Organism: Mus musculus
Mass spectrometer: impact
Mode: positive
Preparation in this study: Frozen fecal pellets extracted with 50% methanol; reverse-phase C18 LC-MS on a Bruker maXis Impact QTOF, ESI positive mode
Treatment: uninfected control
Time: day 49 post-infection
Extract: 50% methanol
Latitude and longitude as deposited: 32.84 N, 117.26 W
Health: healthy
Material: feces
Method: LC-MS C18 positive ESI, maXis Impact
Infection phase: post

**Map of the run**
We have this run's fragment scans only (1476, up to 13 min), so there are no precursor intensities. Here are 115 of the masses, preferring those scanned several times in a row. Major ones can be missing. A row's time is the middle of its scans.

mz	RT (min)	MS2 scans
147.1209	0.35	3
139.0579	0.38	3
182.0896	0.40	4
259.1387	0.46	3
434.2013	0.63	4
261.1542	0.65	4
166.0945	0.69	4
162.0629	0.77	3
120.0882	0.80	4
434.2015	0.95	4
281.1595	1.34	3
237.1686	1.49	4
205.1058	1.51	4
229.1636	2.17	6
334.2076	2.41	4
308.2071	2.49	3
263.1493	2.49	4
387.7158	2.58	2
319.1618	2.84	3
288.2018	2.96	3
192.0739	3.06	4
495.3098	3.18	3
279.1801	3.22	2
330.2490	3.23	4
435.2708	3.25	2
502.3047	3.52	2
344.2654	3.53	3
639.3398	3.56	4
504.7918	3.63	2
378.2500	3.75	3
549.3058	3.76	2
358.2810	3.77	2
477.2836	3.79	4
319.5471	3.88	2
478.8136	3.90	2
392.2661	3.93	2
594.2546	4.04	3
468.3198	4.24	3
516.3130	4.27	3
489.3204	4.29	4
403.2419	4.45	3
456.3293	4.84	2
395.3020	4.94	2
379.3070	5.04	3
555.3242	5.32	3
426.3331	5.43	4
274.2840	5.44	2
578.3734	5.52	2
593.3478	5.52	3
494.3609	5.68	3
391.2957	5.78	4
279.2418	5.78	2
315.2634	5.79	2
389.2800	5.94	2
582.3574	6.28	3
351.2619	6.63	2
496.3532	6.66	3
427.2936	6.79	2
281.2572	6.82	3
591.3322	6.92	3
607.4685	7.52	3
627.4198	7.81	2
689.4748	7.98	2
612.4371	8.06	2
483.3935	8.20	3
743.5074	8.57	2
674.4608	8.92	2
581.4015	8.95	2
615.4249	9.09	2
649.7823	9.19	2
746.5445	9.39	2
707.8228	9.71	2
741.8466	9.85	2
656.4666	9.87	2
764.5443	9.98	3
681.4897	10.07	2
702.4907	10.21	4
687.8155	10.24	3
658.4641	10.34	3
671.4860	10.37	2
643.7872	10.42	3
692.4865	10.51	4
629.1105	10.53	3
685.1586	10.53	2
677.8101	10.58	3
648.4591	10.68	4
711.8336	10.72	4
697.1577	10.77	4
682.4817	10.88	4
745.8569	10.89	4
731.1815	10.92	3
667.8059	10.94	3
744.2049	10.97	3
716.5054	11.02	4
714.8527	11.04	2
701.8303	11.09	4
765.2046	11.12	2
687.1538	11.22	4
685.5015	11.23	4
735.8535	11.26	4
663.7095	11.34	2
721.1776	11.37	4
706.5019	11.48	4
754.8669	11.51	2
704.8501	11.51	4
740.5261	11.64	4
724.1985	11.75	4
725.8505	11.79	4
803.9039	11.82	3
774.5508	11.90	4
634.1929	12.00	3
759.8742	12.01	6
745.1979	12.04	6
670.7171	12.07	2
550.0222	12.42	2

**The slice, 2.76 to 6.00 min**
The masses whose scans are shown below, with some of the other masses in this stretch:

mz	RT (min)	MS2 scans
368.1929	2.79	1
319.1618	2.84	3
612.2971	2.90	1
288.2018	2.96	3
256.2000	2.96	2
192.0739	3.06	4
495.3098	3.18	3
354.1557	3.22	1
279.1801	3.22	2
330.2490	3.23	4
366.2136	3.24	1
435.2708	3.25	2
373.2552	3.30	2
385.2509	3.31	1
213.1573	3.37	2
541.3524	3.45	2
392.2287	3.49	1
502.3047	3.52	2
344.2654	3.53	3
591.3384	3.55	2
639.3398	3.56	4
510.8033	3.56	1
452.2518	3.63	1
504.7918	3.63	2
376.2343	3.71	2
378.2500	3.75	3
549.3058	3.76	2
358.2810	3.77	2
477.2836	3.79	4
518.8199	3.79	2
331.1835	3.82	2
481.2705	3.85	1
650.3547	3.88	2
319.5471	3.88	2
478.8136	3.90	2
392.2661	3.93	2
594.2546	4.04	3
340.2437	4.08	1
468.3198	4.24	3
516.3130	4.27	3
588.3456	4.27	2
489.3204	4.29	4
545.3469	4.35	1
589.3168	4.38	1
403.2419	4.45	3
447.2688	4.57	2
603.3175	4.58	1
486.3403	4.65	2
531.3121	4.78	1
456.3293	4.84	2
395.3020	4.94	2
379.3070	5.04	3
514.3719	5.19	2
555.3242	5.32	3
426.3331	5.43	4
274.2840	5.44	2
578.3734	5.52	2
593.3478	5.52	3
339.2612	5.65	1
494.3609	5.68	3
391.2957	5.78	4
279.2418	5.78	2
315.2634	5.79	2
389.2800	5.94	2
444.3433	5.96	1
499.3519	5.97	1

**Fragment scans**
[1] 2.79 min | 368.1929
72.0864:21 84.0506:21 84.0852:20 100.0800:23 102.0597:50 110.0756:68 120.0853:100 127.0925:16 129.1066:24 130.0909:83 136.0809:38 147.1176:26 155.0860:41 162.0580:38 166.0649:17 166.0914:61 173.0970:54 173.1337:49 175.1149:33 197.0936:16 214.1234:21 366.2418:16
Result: Low-mass fragments fit 173.1337 C13H17+, 147.1176 C11H15+. No confident formula. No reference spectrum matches.

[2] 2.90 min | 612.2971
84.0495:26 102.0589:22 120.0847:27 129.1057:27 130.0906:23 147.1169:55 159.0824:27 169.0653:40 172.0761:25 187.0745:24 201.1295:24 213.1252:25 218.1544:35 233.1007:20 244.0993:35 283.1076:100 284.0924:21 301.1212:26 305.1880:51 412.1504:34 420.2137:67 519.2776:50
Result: Tentative formulas, best first: C30H47NO10P+, score 0.15. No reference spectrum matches.

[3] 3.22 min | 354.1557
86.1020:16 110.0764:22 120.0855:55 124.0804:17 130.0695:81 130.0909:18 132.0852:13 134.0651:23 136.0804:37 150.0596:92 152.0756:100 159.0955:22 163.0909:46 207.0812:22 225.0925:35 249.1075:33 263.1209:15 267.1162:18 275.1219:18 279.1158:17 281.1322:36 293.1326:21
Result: No confident formula. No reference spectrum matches.

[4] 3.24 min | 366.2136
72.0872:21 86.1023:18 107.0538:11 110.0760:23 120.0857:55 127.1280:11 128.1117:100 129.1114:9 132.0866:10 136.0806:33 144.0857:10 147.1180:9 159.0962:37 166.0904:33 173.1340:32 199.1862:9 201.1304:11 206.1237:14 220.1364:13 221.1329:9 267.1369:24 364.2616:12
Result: Low-mass fragments fit 173.1340 C13H17+, 147.1180 C11H15+. No confident formula. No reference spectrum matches.

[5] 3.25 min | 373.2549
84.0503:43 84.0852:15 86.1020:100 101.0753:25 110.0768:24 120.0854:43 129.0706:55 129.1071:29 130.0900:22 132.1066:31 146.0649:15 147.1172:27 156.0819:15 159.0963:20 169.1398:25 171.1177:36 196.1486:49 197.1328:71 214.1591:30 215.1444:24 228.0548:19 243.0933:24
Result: Low-mass fragments fit 156.0819 C11H10N+, 129.0706 C10H9+. No confident formula. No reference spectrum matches.

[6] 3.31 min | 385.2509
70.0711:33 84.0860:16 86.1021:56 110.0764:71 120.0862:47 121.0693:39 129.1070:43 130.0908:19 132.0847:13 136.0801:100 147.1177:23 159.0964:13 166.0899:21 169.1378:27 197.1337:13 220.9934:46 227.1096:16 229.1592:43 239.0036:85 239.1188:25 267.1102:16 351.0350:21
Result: Low-mass fragments fit 147.1177 C11H15+. No confident formula. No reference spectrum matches.

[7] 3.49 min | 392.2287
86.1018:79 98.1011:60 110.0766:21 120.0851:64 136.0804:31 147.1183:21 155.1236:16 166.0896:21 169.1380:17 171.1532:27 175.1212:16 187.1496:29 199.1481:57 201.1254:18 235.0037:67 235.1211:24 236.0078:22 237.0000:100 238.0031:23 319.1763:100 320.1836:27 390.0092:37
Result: Low-mass fragments fit 147.1183 C11H15+. No confident formula. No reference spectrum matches.

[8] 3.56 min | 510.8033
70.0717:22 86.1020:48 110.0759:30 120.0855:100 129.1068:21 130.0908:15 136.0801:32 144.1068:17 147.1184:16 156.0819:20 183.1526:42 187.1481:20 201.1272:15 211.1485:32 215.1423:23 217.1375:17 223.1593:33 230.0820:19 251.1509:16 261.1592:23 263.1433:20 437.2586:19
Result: Low-mass fragments fit 156.0819 C11H10N+, 147.1184 C11H15+. No confident formula. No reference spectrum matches.

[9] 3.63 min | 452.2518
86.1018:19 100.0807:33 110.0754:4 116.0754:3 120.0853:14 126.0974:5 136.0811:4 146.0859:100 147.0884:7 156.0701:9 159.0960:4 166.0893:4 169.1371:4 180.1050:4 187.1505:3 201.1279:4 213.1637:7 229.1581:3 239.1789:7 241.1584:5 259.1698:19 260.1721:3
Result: Best ion formula, uncertain: C20H38NO10+. This spectrum alone may not be enough to confirm it. Some main peaks are unassigned, so the spectrum may be mixed.

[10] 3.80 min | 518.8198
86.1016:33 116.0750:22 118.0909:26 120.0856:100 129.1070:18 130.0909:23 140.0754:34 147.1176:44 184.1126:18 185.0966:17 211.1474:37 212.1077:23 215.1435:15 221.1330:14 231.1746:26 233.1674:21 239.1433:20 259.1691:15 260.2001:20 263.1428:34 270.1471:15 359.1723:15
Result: No confident formula. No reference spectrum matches.

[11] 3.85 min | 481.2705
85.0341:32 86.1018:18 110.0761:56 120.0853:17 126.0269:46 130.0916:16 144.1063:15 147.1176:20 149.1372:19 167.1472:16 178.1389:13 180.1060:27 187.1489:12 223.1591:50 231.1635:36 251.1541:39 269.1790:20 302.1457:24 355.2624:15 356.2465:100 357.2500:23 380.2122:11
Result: No confident formula. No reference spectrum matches.

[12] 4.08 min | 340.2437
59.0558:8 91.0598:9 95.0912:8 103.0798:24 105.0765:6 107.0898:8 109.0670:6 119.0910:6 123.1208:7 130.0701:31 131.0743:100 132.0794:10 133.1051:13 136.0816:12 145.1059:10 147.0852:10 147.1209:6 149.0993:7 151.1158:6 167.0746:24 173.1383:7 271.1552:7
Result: Low-mass fragments fit 109.0670 C7H9O+. Tentative formulas, best first: C18H34N3OS+, score 0.09. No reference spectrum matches.

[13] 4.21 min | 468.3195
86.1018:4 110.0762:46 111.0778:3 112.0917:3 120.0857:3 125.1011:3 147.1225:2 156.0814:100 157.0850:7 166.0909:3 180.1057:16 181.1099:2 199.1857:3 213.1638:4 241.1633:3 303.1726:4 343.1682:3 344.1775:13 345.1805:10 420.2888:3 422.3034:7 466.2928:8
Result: Best ion formula, uncertain: C28H42N3O3+. A better scan would help confirm this. (p = 0.52).
Chance of each structure for C28H41N3O3 [M+H]+: 13% CCC=CCC=CCC=CCC=CCC=CCCCCCC(=O)NC(Cc1ncc[nH]1)C(=O)O; 87% other
Annotated peaks: 156.0814 C11H10N+; 213.1638 C16H21+

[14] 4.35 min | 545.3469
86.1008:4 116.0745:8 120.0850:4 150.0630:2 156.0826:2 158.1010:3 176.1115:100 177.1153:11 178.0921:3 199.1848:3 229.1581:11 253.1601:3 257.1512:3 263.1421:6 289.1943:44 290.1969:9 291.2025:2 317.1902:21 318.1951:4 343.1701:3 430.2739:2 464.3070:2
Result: Tentative formulas, best first: C28H53N2O4S2+, score 0.09. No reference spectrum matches.

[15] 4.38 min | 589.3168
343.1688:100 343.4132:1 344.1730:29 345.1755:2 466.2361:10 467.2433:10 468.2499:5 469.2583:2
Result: Tentative formulas, best first: C29H50O10P+, score 0.20. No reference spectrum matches.

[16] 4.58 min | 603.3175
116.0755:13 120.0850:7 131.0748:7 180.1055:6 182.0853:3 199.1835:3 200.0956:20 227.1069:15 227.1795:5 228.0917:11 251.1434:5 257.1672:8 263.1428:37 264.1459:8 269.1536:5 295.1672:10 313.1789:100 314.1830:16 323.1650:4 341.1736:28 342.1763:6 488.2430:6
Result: Best ion formula, uncertain: C34H43N4O6+. A better scan would help confirm this. (p = 0.56).
Annotated peaks: 227.1069 C15H15O2+; 227.1795 C17H23+; 251.1434 C18H19O+; 257.1672 C16H21N2O+; 295.1672 C15H23N2O4+; 488.2430 C30H34NO5+

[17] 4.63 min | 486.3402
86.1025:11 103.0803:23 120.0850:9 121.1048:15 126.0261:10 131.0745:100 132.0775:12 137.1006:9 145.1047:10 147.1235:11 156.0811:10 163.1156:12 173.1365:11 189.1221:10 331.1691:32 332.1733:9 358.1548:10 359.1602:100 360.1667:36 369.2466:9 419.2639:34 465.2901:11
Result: Low-mass fragments fit 147.1235 C5H15N4O+. No confident formula. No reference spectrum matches.

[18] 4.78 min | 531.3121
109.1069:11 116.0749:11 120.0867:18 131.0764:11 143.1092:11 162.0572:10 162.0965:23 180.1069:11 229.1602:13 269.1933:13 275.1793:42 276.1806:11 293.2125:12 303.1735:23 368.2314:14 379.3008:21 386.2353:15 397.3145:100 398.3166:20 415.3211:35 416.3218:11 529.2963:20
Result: Best ion formula, uncertain: C27H48O8P+. A better scan would help confirm this.

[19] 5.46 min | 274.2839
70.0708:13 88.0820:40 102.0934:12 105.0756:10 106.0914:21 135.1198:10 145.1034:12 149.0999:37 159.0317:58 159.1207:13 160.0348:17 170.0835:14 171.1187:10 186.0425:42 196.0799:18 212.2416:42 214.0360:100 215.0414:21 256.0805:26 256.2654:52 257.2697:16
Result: No confident formula. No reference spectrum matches.

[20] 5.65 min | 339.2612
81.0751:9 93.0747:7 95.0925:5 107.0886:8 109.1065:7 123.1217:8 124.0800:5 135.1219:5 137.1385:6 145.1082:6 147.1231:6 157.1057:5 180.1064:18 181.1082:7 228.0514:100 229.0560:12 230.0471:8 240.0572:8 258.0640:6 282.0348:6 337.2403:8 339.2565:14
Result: No confident formula. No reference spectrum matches.

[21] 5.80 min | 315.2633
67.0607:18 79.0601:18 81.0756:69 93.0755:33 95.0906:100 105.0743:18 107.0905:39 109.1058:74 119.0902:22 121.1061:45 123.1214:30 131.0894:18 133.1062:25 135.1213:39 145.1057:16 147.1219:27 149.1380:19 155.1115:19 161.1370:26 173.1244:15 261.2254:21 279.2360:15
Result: Best ion formula, uncertain: C17H35N2O3+. This spectrum alone may not be enough to confirm it. Some main peaks are unassigned, so the spectrum may be mixed.

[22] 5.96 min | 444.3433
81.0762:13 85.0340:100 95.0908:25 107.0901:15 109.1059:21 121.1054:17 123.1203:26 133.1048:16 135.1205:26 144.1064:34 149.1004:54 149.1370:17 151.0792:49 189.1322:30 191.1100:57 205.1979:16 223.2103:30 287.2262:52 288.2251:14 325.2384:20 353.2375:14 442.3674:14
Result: No confident formula. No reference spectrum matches.

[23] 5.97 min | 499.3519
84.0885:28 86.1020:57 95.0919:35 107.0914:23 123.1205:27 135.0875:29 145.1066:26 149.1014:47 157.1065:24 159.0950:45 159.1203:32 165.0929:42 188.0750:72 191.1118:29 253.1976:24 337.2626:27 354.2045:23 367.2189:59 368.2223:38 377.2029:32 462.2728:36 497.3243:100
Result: No confident formula. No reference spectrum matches.

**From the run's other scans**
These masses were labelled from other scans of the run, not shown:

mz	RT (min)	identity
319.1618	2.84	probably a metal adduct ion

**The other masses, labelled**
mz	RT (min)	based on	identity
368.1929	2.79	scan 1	no label
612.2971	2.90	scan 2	no label
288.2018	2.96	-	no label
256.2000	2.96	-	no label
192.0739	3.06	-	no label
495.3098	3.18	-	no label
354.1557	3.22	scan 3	no label
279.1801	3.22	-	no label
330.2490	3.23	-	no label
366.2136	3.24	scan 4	no label
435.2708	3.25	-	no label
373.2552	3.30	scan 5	no label
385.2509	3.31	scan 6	no label
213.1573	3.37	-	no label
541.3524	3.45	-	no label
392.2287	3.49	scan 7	no label
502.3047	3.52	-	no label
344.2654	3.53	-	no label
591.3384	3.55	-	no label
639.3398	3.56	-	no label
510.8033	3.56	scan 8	no label
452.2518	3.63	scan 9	tentatively C20H38NO10+ (the spectrum may be mixed)
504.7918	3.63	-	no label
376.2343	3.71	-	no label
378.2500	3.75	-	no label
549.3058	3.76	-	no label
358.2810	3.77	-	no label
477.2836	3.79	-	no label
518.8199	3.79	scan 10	no label
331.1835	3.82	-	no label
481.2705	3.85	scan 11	no label
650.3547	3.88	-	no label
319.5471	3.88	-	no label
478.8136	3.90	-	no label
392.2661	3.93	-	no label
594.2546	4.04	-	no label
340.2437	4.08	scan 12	no label
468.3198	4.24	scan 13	tentatively C28H42N3O3+
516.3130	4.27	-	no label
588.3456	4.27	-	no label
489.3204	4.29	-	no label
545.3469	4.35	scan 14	no label
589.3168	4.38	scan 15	no label
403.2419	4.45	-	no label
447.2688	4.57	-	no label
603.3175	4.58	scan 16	tentatively C34H43N4O6+
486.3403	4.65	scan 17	no label
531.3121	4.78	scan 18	tentatively C27H48O8P+
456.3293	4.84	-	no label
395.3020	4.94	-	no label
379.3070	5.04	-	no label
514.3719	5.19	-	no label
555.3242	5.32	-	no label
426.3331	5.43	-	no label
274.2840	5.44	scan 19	no label
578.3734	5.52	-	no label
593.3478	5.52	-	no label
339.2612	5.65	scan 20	no label
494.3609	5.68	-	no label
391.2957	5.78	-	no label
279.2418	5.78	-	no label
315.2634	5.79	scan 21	tentatively C17H35N2O3+ (the spectrum may be mixed)
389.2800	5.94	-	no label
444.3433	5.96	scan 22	no label
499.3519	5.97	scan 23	no label